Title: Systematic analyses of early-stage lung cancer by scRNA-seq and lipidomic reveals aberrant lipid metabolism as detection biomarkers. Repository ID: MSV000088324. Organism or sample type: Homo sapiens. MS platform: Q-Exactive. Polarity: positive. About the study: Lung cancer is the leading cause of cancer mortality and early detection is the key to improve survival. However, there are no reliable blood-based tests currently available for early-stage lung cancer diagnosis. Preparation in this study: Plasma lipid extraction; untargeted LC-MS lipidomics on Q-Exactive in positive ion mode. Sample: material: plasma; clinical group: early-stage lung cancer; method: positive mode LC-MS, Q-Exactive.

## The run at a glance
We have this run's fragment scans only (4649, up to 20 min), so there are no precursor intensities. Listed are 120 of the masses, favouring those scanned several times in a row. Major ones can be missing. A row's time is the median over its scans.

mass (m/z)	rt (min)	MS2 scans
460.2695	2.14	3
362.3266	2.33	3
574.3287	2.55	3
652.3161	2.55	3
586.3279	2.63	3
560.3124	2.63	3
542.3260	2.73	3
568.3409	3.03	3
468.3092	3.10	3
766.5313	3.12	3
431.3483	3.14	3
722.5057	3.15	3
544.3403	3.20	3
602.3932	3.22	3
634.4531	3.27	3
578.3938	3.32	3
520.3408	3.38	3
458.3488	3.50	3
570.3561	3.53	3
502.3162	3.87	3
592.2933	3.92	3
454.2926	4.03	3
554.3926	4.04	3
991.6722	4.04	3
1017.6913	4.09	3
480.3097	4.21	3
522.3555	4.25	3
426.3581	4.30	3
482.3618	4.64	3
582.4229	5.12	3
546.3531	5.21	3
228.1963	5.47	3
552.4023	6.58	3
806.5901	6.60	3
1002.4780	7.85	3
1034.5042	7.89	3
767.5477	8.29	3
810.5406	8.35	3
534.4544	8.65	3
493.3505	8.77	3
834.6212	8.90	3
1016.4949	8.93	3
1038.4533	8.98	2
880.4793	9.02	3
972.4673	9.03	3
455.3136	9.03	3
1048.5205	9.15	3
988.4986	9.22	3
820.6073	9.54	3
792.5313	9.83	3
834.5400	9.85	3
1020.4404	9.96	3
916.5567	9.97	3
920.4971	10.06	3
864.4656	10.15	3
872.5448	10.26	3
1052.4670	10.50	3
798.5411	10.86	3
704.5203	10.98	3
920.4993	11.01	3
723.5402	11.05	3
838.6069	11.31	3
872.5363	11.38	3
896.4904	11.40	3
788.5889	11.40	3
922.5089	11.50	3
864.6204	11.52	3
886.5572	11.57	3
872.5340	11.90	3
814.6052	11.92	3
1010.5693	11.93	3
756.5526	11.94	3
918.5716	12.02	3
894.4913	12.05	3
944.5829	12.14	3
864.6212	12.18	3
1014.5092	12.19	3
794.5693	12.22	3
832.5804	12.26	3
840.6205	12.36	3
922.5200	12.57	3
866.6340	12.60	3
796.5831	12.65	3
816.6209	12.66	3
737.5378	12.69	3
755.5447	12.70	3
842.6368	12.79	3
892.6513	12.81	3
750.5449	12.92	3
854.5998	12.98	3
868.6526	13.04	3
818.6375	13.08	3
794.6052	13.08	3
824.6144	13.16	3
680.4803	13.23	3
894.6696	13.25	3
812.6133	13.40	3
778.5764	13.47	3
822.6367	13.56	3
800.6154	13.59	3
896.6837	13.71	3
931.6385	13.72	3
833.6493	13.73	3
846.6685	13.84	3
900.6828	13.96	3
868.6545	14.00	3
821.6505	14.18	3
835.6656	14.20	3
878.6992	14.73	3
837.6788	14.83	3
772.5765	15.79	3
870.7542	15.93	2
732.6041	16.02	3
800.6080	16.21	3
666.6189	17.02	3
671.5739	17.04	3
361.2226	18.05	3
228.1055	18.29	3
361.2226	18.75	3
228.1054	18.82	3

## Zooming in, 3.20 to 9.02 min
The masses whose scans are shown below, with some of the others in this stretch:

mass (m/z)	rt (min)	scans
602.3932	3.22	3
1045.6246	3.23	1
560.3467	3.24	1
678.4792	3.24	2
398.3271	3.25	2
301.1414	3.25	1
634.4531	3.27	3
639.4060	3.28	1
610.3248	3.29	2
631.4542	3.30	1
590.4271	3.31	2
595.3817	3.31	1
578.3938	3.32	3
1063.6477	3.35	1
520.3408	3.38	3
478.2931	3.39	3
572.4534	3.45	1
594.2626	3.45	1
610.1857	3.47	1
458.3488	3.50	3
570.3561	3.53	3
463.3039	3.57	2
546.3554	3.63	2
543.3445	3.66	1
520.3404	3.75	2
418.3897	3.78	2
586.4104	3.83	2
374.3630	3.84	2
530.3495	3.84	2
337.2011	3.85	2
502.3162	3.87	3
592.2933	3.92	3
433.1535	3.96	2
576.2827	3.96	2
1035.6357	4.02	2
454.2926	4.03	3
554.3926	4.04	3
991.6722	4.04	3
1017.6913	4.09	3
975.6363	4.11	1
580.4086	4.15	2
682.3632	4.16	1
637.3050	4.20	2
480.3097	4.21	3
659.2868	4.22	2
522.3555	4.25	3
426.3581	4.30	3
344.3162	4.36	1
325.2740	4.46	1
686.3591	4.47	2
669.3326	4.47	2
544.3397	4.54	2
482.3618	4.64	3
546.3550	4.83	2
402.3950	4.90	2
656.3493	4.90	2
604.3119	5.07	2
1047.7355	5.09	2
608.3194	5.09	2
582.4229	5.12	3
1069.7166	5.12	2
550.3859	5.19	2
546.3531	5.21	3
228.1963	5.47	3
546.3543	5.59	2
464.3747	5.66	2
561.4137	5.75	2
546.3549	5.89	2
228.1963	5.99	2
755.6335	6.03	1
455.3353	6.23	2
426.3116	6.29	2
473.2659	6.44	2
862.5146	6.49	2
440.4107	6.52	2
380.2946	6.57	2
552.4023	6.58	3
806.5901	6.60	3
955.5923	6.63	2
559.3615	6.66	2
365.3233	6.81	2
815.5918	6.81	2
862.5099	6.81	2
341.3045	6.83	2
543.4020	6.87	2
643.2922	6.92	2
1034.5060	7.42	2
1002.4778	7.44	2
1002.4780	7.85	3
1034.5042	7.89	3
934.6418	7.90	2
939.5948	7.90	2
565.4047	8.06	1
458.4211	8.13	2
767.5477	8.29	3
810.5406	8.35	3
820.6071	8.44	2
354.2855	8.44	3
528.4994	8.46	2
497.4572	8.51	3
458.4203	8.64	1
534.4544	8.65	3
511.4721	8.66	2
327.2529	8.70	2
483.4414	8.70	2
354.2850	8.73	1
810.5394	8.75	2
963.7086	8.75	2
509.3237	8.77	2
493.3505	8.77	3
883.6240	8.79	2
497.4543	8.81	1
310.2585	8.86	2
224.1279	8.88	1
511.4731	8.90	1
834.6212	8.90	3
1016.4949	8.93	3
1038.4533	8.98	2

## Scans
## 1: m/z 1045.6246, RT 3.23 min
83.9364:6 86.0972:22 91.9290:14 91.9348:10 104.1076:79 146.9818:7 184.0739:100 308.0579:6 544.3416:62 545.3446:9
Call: By mass alone: 104.1076 C5H14NO+, 86.0972 C5H12N+. Formula: undetermined. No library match.

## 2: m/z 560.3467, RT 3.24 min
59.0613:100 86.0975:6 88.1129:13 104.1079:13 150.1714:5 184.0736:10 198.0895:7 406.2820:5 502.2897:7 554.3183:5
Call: By mass alone: 104.1079 C5H14NO+, 88.1129 C5H14N+, 86.0975 C5H12N+, 59.0613 C2H7N2+. Formula candidates: C27H51N3O7P+ 0.15. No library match.

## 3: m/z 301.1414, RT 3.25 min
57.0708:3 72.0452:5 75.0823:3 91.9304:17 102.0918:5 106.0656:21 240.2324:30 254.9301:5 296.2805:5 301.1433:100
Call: By mass alone: 106.0656 C7H8N+, 72.0452 C3H6NO+, 57.0708 C4H9+. Formula: undetermined. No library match.

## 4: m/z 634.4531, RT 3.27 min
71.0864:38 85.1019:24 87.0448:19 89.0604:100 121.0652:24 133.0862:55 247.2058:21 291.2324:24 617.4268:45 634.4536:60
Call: Putatively Nonoxynol-9 (C33H60O10, [M+NH4]+): CCCCCCCCCc1ccc(OCCOCCOCCOCCOCCOCCOCCOCCOCCO)cc1 A positional isomer or stereoisomer could give the same spectrum.
Fragment ions: 71.0864 C5H11+ | 85.1019 C6H13+ | 87.0448 C4H7O2+ | 89.0604 C4H9O2+ | 121.0652 C8H9O+ | 133.0862 C6H13O3+ | 247.2058 C17H27O+ | 291.2324 C19H31O2+ | 617.4268 C33H61O10+ (NH3 lost) | 634.4536 precursor

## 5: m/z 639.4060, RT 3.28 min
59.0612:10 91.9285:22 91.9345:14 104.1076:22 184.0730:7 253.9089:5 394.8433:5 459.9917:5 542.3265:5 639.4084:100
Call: Comes out with scan 4, and the two masses fit one molecule, C33H60O10, as [M+NH4]+ there and [M+Na]+ here. Without that clue: By mass alone: 104.1076 C5H14NO+, 59.0612 C2H7N2+. Formula: undetermined. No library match.

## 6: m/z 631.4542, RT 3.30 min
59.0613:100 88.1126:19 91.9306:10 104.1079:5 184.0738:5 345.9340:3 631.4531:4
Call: By mass alone: 88.1126 C5H14N+, 59.0613 C2H7N2+. Formula: undetermined. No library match.

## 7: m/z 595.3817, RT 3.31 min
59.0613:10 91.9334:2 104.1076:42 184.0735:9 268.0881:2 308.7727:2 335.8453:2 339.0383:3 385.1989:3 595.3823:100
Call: Tentative composition C31H56NaO9+. This ion alone may not settle the call.

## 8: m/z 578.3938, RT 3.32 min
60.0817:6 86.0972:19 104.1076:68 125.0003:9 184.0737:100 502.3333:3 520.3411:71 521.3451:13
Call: By mass alone: 104.1076 C5H14NO+, 86.0972 C5H12N+, 60.0817 C3H10N+. Formula: undetermined. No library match.

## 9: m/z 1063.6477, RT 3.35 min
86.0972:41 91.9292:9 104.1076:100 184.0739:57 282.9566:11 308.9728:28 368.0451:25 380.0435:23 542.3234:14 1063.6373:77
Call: By mass alone: 104.1076 C5H14NO+, 86.0972 C5H12N+. Formula: undetermined. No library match.

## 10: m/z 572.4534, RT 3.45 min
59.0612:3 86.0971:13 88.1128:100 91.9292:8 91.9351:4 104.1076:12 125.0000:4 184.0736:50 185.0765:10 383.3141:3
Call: By mass alone: 104.1076 C5H14NO+, 88.1128 C5H14N+, 86.0971 C5H12N+. Formula: undetermined. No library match.

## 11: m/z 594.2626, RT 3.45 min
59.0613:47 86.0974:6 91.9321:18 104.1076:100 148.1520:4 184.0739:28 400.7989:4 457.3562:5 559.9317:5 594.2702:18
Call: By mass alone: 104.1076 C5H14NO+, 86.0974 C5H12N+, 59.0613 C2H7N2+. Formula: undetermined. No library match.

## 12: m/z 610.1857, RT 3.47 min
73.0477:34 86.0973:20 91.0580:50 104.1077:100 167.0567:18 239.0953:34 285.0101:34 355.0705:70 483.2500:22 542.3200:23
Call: Likely siloxane background ion. A better scan would help confirm this. Estimated probability 0.93.

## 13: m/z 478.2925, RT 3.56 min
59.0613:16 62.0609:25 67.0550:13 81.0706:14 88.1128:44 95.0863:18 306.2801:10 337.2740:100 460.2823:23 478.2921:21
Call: Fragments are those of a lysophosphatidylethanolamine. Mass fits LPE 18:2, C23H44NO7P, as [M+H]+.
Fragment ions: 62.0609 C2H8NO+ | 67.0550 C5H7+ | 81.0706 C6H9+ | 88.1128 C5H14N+ | 95.0863 C7H11+ | 306.2801 C20H36NO+ | 337.2740 C21H37O3+ | 460.2823 C23H43NO6P+ (H2O lost) | 478.2921 precursor

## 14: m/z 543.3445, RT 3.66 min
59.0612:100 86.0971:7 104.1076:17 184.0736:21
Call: Ion formula C31H47N2O6+; adduct and structure open. This ion alone may not settle the call. Estimated probability 0.95.
Fragment ions: 59.0612 C2H7N2+ | 86.0971 C5H12N+ | 104.1076 C5H14NO+

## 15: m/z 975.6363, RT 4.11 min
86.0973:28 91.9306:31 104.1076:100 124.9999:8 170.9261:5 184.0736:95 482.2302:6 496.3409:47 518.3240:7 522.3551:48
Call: By mass alone: 104.1076 C5H14NO+, 86.0973 C5H12N+. Formula: undetermined. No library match.

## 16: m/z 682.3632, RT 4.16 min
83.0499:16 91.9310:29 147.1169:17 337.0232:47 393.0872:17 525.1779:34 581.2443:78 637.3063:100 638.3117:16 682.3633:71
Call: Formula C37H44FN9O3 ([M+H]+), rings plus double bonds: 20. No structure assigned.
Fragment ions: 83.0499 C5H7O+ | 147.1169 C11H15+ | 525.1779 C27H22FN8O3+ | 581.2443 C31H30FN8O3+ | 637.3063 C35H38FN8O3+ (C2H7N lost) | 682.3633 precursor

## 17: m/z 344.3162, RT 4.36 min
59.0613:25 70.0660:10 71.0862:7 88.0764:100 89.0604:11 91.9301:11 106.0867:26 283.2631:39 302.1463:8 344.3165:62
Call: C20H42NO3+; most likely C20H41NO3 as [M+H]+. No structure assigned. Estimated probability 0.97.
Fragment ions: 70.0660 C4H8N+ | 71.0862 C5H11+ | 88.0764 C4H10NO+ | 106.0867 C4H12NO2+ | 283.2631 C18H35O2+ (C2H7NO lost) | 344.3165 precursor
Candidates for C20H41NO3 [M+H]+, with the chance of each: N,N-bis(2-hydroxyethyl)hexadecanamide, CCCCCCCCCCCCCCCC(=O)N(CCO)CCO, p=50% | 2-(2-hydroxyethylamino)ethyl hexadecanoate, CCCCCCCCCCCCCCCC(=O)OCCNCCO (in silico), p=6% | not listed, p=44%

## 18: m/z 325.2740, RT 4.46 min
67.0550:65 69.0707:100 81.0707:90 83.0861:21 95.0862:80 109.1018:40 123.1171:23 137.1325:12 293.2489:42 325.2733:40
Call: Ion formula C20H37O3+; adduct and structure open. Estimated probability 0.99.
Fragment ions: 67.0550 C5H7+ | 69.0707 C5H9+ | 81.0707 C6H9+ | 83.0861 C6H11+ | 95.0862 C7H11+ | 109.1018 C8H13+ | 123.1171 C9H15+ | 137.1325 C10H17+ | 293.2489 C19H33O2+ (CH4O lost) | 325.2733 precursor

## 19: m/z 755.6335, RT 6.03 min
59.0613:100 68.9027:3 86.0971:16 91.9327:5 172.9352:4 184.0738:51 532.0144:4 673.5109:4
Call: By mass alone: 86.0971 C5H12N+, 59.0613 C2H7N2+. Formula: undetermined. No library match.

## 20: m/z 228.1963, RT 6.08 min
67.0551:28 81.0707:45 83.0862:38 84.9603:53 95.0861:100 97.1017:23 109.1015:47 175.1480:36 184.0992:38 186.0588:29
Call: Tentatively 13-aminotridec-8-enoic acid, NCCCCC=CCCCCCCC(=O)O or a related isomer (C13H25NO2, [M+H]+). Estimated probability 0.56.
Fragment ions: 67.0551 C5H7+ | 81.0707 C6H9+ | 83.0862 C6H11+ | 95.0861 C7H11+ | 97.1017 C7H13+ | 109.1015 C8H13+ | 175.1480 C13H19+ (2 H2O + NH3 lost)

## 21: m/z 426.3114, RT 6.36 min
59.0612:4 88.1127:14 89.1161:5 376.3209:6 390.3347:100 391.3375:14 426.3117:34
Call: Precursor loses HCl to 390.3347. By mass alone: 88.1127 C5H14N+. Formula: undetermined. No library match.

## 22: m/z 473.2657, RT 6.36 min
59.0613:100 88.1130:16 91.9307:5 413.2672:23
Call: By mass alone: 88.1130 C5H14N+, 59.0613 C2H7N2+. Formula candidates: C26H37N2O6+ 0.18. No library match.

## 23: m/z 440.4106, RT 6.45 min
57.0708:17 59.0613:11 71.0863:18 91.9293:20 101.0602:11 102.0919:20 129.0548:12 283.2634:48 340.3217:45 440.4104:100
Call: C27H54NO3+; most likely C27H53NO3 as [M+H]+. No structure assigned. A better scan would help confirm this. Estimated probability 0.91.
Fragment ions: 57.0708 C4H9+ | 71.0863 C5H11+ | 101.0602 C5H9O2+ | 102.0919 C5H12NO+ | 129.0548 C6H9O3+ | 283.2634 C18H35O2+ | 340.3217 C21H42NO2+ | 440.4104 precursor
Candidates for C27H53NO3 [M+H]+, with the chance of each: CCCCCCCCCCCCCCCC(=O)OCCN1C(C)(C)CC(O)CC1(C)C (in silico), p=18% | not listed, p=82%

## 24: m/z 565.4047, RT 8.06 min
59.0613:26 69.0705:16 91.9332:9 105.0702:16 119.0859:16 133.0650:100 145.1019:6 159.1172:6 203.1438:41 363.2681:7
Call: Formula C40H52O2, ion [M+H]+. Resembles Canthaxanthin (Euglenanone) (C(=CC=C(C)C=CC1=C(C)C(=O)CCC1(C)C)C(C)=CC=CC=C(C)C=CC=C(C)C=CC1=C(C)C(=O)CCC1(C)C) but not peak for peak; possibly an isomer.
Fragment ions: 69.0705 C5H9+ | 119.0859 C9H11+ | 133.0650 C9H9O+ | 145.1019 C11H13+ | 159.1172 C12H15+ | 203.1438 C14H19O+ | 363.2681 C26H35O+

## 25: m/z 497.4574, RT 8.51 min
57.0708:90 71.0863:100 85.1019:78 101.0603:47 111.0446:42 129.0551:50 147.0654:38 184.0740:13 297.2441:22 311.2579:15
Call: Ion formula C31H61O4+; adduct and structure open. Estimated probability 0.99. Class: Fatty Acyls.
Fragment ions: 57.0708 C4H9+ | 71.0863 C5H11+ | 85.1019 C6H13+ | 101.0603 C5H9O2+ | 111.0446 C6H7O2+ | 129.0551 C6H9O3+ | 147.0654 C6H11O4+ | 297.2441 C18H33O3+ | 311.2579 C19H35O3+

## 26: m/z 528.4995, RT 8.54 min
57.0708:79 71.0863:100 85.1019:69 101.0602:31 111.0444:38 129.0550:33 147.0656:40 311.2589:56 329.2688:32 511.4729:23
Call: C32H66NO4+; most likely C32H62O4 as [M+NH4]+. No structure assigned. Estimated probability 0.99. Class: Fatty Acyls.
Fragment ions: 57.0708 C4H9+ | 71.0863 C5H11+ | 85.1019 C6H13+ | 101.0602 C5H9O2+ | 111.0444 C6H7O2+ | 129.0550 C6H9O3+ | 147.0656 C6H11O4+ | 329.2688 C19H37O4+ | 511.4729 C32H63O4+ (NH3 lost)
Candidates for C32H62O4 [M+NH4]+, with the chance of each: bis(11-methyldodecyl) hexanedioate, CC(C)CCCCCCCCCCOC(=O)CCCCC(=O)OCCCCCCCCCCC(C)C, p=23% | ditridecyl hexanedioate, CCCCCCCCCCCCCOC(=O)CCCCC(=O)OCCCCCCCCCCCCC, p=6% | bis(3-butylnonyl) hexanedioate, CCCCCCC(CCCC)CCOC(=O)CCCCC(=O)OCCC(CCCC)CCCCCC, p=5% | not listed, p=66%

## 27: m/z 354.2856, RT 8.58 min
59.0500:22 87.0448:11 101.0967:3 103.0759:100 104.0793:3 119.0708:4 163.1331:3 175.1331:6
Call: C17H40NO6+; most likely C17H36O6 as [M+NH4]+. No structure assigned. Estimated probability 0.95.
Fragment ions: 59.0500 C3H7O+ | 87.0448 C4H7O2+ | 103.0759 C5H11O2+ | 175.1331 C9H19O3+
Candidates for C17H36O6 [M+NH4]+, with the chance of each: CCCCOCCOCCOCOCCOCCOCCCC, p=42% | not listed, p=58%

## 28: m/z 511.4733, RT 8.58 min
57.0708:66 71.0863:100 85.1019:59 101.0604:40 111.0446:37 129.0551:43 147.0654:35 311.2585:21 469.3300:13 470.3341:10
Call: Ion formula C32H63O4+; adduct and structure open. Estimated probability 0.99. Class: Fatty Acyls.
Fragment ions: 57.0708 C4H9+ | 71.0863 C5H11+ | 85.1019 C6H13+ | 101.0604 C5H9O2+ | 111.0446 C6H7O2+ | 129.0551 C6H9O3+ | 147.0654 C6H11O4+ | 311.2585 C19H35O3+

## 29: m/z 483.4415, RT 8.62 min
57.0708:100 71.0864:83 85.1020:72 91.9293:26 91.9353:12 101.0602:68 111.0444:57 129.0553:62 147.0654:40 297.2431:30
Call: C30H59O4+; most likely C30H58O4 as [M+H]+. No structure assigned. Estimated probability 0.98. Class: Fatty Acyls.
Fragment ions: 57.0708 C4H9+ | 71.0864 C5H11+ | 85.1020 C6H13+ | 101.0602 C5H9O2+ | 111.0444 C6H7O2+ | 129.0553 C6H9O3+ | 147.0654 C6H11O4+ | 297.2431 C18H33O3+
Candidates for C30H58O4 [M+H]+, with the chance of each: bis(10-methylundecyl) hexanedioate, CC(C)CCCCCCCCCOC(=O)CCCCC(=O)OCCCCCCCCCC(C)C, p=24% | didodecyl hexanedioate, CCCCCCCCCCCCOC(=O)CCCCC(=O)OCCCCCCCCCCCC, p=9% | bis(2-ethyldecyl) hexanedioate, CCCCCCCCC(CC)COC(=O)CCCCC(=O)OCC(CC)CCCCCCCC, p=5% | bis(2-butyloctyl) hexanedioate, CCCCCCC(CCCC)COC(=O)CCCCC(=O)OCC(CCCC)CCCCCC, p=4% | not listed, p=58%

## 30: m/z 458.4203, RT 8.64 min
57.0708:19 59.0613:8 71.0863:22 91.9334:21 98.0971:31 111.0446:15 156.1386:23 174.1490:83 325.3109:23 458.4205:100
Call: Ion formula C27H56NO4+; adduct and structure open. Estimated probability 0.97.
Fragment ions: 57.0708 C4H9+ | 71.0863 C5H11+ | 98.0971 C6H12N+ | 111.0446 C6H7O2+ | 156.1386 C9H18NO+ | 174.1490 C9H20NO2+ | 325.3109 C21H41O2+ | 458.4205 precursor
Candidates for C27H55NO4 [M+H]+, with the chance of each: CCCCCCCCCCCCCCCCCC(=O)OC(C)CN(CC(C)O)CC(C)O (in silico), p=12% | not listed, p=88%

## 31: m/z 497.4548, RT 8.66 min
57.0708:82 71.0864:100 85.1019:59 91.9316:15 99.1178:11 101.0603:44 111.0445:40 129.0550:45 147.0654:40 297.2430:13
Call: Ion formula C31H61O4+; adduct and structure open. Estimated probability 0.99.
Fragment ions: 57.0708 C4H9+ | 71.0864 C5H11+ | 85.1019 C6H13+ | 99.1178 C7H15+ | 101.0603 C5H9O2+ | 111.0445 C6H7O2+ | 129.0550 C6H9O3+ | 147.0654 C6H11O4+ | 297.2430 C18H33O3+

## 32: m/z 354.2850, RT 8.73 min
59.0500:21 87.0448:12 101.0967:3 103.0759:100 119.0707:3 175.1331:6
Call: C17H40NO6+; most likely C17H36O6 as [M+NH4]+. No structure assigned. Estimated probability 0.95. Class: Organooxygen compounds.
Fragment ions: 59.0500 C3H7O+ | 87.0448 C4H7O2+ | 103.0759 C5H11O2+ | 175.1331 C9H19O3+
Candidates for C17H36O6 [M+NH4]+, with the chance of each: CCCCOCCOCCOCOCCOCCOCCCC, p=42% | not listed, p=58%

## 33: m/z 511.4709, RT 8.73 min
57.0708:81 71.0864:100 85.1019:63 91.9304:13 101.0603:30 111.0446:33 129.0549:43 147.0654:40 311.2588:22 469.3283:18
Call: Ion formula C32H63O4+; adduct and structure open. Estimated probability 0.99. Class: Fatty Acyls.
Fragment ions: 57.0708 C4H9+ | 71.0864 C5H11+ | 85.1019 C6H13+ | 101.0603 C5H9O2+ | 111.0446 C6H7O2+ | 129.0549 C6H9O3+ | 147.0654 C6H11O4+ | 311.2588 C19H35O3+

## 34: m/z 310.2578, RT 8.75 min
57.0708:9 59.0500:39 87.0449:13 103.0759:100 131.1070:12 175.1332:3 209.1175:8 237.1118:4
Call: C15H36NO5+; most likely C15H32O5 as [M+NH4]+. No structure assigned. Estimated probability 0.97.
Fragment ions: 57.0708 C4H9+ | 59.0500 C3H7O+ | 87.0449 C4H7O2+ | 103.0759 C5H11O2+ | 131.1070 C7H15O2+
Candidates for C15H32O5 [M+NH4]+, with the chance of each: CCCCOCCOCCOCOCCOCCCC (in silico), p=19% | not listed, p=81%

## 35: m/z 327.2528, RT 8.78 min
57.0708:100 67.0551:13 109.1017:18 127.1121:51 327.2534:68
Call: Ion formula C19H35O4+; adduct and structure open. Possibly formed in the source. Estimated probability 0.99.
Fragment ions: 57.0708 C4H9+ | 67.0551 C5H7+ | 109.1017 C8H13+ | 127.1121 C8H15O+ | 327.2534 precursor

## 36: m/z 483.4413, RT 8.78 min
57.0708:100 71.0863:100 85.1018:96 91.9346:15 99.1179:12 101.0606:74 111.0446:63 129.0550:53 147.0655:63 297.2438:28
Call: C30H59O4+; most likely C30H58O4 as [M+H]+. No structure assigned. Estimated probability 0.98. Class: Fatty Acyls.
Fragment ions: 57.0708 C4H9+ | 71.0863 C5H11+ | 85.1018 C6H13+ | 99.1179 C7H15+ | 101.0606 C5H9O2+ | 111.0446 C6H7O2+ | 129.0550 C6H9O3+ | 147.0655 C6H11O4+ | 297.2438 C18H33O3+
Candidates for C30H58O4 [M+H]+, with the chance of each: bis(10-methylundecyl) hexanedioate, CC(C)CCCCCCCCCOC(=O)CCCCC(=O)OCCCCCCCCCC(C)C, p=24% | didodecyl hexanedioate, CCCCCCCCCCCCOC(=O)CCCCC(=O)OCCCCCCCCCCCC, p=9% | bis(2-ethyldecyl) hexanedioate, CCCCCCCCC(CC)COC(=O)CCCCC(=O)OCC(CC)CCCCCCCC, p=5% | bis(2-butyloctyl) hexanedioate, CCCCCCC(CCCC)COC(=O)CCCCC(=O)OCC(CCCC)CCCCCC, p=4% | not listed, p=58%

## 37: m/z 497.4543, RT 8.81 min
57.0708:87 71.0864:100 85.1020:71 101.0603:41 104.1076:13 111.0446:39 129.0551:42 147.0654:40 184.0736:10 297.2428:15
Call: Ion formula C31H61O4+; adduct and structure open. Estimated probability 0.99. Class: Fatty Acyls.
Fragment ions: 57.0708 C4H9+ | 71.0864 C5H11+ | 85.1020 C6H13+ | 101.0603 C5H9O2+ | 111.0446 C6H7O2+ | 129.0551 C6H9O3+ | 147.0654 C6H11O4+ | 297.2428 C18H33O3+

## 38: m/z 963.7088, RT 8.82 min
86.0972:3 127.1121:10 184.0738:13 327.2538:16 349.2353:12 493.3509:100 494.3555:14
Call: Ion formula C54H100NaO12+; adduct and structure open. Estimated probability 0.99. Class: Glycerolipids.
Fragment ions: 127.1121 C8H15O+ | 349.2353 C19H34NaO4+

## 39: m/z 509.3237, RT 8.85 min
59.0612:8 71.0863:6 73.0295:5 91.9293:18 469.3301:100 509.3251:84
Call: Tentative composition C27H50KO6+.
Fragment ions: 71.0863 C5H11+ | 73.0295 C3H5O2+ | 509.3251 precursor

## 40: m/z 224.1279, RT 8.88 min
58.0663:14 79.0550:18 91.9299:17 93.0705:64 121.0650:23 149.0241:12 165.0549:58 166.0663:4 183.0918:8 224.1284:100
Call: Ion formula C12H18NO3+; adduct and structure open. Estimated probability 1.00.
Fragment ions: 58.0663 C3H8N+ | 79.0550 C6H7+ | 93.0705 C7H9+ | 121.0650 C8H9O+ | 165.0549 C9H9O3+ (C3H9N lost) | 224.1284 precursor

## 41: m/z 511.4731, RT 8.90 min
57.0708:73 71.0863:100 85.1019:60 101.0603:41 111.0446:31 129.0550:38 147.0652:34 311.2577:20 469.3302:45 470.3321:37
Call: Ion formula C32H63O4+; adduct and structure open. Estimated probability 0.99. Class: Fatty Acyls.
Fragment ions: 57.0708 C4H9+ | 71.0863 C5H11+ | 85.1019 C6H13+ | 101.0603 C5H9O2+ | 111.0446 C6H7O2+ | 129.0550 C6H9O3+ | 147.0652 C6H11O4+ | 311.2577 C19H35O3+

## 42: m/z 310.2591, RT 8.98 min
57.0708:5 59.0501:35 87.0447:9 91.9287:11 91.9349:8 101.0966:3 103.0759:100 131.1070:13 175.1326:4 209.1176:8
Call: C15H36NO5+; most likely C15H32O5 as [M+NH4]+. No structure assigned. Estimated probability 0.97. Class: Organooxygen compounds.
Fragment ions: 57.0708 C4H9+ | 59.0501 C3H7O+ | 87.0447 C4H7O2+ | 103.0759 C5H11O2+ | 131.1070 C7H15O2+
Candidates for C15H32O5 [M+NH4]+, with the chance of each: CCCCOCCOCCOCOCCOCCCC (in silico), p=19% | not listed, p=81%

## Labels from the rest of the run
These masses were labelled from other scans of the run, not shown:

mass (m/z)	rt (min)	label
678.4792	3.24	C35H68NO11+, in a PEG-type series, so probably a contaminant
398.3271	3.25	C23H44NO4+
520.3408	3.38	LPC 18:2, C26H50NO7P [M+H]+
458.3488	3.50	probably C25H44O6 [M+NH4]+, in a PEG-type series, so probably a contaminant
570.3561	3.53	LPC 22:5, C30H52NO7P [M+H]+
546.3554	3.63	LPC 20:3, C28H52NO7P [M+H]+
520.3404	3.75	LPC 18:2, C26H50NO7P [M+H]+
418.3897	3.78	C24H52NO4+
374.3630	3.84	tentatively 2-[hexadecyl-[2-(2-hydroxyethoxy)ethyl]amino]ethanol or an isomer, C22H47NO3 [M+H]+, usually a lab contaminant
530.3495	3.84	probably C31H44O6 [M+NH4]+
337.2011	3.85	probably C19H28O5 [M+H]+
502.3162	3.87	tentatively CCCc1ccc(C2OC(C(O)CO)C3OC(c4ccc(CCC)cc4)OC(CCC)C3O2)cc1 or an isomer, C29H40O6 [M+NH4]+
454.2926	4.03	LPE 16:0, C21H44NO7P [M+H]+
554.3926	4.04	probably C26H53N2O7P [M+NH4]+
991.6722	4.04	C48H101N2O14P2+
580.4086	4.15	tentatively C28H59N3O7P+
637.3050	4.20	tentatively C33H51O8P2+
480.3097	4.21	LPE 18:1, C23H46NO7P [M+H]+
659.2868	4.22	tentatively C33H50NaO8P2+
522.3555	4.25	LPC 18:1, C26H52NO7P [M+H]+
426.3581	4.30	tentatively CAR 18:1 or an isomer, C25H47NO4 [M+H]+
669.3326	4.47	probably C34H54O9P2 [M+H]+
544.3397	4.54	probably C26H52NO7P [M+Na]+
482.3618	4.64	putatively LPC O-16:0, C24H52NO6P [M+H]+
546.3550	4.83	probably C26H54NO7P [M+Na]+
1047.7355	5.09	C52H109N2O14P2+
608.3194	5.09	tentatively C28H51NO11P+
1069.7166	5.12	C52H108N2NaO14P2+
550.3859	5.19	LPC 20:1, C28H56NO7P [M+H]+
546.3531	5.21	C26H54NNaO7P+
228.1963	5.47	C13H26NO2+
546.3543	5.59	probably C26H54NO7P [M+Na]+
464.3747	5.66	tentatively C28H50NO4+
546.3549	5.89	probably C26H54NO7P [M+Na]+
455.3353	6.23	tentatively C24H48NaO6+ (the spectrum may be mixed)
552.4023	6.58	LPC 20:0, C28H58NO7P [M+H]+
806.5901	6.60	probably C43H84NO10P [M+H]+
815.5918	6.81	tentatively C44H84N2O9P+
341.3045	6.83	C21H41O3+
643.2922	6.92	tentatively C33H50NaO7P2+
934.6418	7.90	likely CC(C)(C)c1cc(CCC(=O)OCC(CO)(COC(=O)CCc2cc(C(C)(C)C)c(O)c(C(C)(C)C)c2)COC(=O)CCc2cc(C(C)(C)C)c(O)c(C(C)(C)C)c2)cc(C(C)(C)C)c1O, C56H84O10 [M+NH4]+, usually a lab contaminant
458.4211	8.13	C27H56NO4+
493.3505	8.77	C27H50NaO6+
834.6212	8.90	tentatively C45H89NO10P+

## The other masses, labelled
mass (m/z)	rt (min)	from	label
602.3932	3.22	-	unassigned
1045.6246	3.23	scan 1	unassigned
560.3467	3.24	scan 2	unassigned
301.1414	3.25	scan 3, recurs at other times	unassigned (perhaps background, or a peak's tail)
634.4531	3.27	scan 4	putatively Nonoxynol-9, C33H60O10 [M+NH4]+, usually a lab contaminant
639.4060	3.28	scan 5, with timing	probably [M+Na]+ of the molecule that gives 634.4531 (putatively Nonoxynol-9), usually a lab contaminant
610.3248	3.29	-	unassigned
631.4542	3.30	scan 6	unassigned
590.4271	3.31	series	likely an ethoxylated polymer, in a series 44.026 Da apart in neutral mass
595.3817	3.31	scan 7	tentatively C31H56NaO9+
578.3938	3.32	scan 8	unassigned
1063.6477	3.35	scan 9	unassigned
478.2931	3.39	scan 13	LPE 18:2, C23H44NO7P [M+H]+
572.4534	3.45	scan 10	unassigned
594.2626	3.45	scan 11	unassigned
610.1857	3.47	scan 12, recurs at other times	probably a siloxane background ion (perhaps background, or a peak's tail)
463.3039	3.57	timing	probably [M+Na]+ of the molecule that gives 458.3488 (C25H44O6), in a PEG-type series, so probably a contaminant
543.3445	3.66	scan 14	probably C31H47N2O6+
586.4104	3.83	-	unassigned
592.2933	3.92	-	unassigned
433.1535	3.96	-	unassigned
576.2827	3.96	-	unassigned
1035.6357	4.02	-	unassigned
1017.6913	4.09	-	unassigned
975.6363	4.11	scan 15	unassigned
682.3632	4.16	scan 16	probably C37H44FN9O3 [M+H]+
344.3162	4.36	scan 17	probably C20H41NO3 [M+H]+
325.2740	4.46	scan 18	C20H37O3+
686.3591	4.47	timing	probably [M+NH4]+ of the molecule that gives 669.3326 (C34H54O9P2)
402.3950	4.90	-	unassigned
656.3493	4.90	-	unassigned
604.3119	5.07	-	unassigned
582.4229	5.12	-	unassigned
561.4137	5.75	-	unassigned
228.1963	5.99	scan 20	tentatively 13-aminotridec-8-enoic acid or an isomer, C13H25NO2 [M+H]+
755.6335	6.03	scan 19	unassigned
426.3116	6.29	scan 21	unassigned
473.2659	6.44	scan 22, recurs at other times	unassigned (perhaps background, or a peak's tail)
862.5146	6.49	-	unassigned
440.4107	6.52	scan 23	probably C27H53NO3 [M+H]+
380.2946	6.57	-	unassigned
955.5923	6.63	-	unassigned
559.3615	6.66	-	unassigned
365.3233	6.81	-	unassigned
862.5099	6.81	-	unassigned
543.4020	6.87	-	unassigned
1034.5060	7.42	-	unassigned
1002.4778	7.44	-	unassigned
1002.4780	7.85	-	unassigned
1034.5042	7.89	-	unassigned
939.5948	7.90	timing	probably [M+Na]+ of the molecule that gives 934.6418 (C56H84O10), usually a lab contaminant
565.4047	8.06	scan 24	tentatively Canthaxanthin (Euglenanone) or an isomer, C40H52O2 [M+H]+
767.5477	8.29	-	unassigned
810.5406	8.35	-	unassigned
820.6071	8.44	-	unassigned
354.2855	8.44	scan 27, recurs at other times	probably C17H36O6 [M+NH4]+ (perhaps background, or a peak's tail)
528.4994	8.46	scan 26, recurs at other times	probably C32H62O4 [M+NH4]+ (perhaps background, or a peak's tail)
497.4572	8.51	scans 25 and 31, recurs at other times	C31H61O4+ (perhaps background, or a peak's tail)
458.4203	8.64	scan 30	C27H56NO4+
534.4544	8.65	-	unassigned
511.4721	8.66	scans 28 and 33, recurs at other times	C32H63O4+ (perhaps background, or a peak's tail)
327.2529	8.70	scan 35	C19H35O4+
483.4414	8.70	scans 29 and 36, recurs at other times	probably C30H58O4 [M+H]+ (perhaps background, or a peak's tail)
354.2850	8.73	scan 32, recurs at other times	probably C17H36O6 [M+NH4]+ (perhaps background, or a peak's tail)
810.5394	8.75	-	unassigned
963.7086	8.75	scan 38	C54H100NaO12+
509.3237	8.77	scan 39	tentatively C27H50KO6+
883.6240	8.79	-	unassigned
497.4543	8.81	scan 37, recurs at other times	C31H61O4+ (perhaps background, or a peak's tail)
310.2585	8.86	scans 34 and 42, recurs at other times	probably C15H32O5 [M+NH4]+ (perhaps background, or a peak's tail)
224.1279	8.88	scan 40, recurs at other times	C12H18NO3+ (perhaps background, or a peak's tail)
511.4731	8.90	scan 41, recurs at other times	C32H63O4+ (perhaps background, or a peak's tail)
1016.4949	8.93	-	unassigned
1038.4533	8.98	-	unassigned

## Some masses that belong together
- At 3.27 min, 2 masses probably come from one molecule, putatively Nonoxynol-9 (C33H60O10), usually a lab contaminant: 634.4531 [M+NH4]+ and 639.4060 [M+Na]+.
- At 3.50 min, 2 masses probably come from one molecule, C25H44O6, in a PEG-type series, so probably a contaminant: 458.3488 [M+NH4]+ and 463.3039 [M+Na]+.
- At 4.47 min, 2 masses probably come from one molecule, C34H54O9P2: 669.3326 [M+H]+ and 686.3591 [M+NH4]+.
- At 7.90 min, 2 masses probably come from one molecule, likely CC(C)(C)c1cc(CCC(=O)OCC(CO)(COC(=O)CCc2cc(C(C)(C)C)c(O)c(C(C)(C)C)c2)COC(=O)CCc2cc(C(C)(C)C)c(O)c(C(C)(C)C)c2)cc(C(C)(C)C)c1O (C56H84O10), usually a lab contaminant: 934.6418 [M+NH4]+ and 939.5948 [M+Na]+.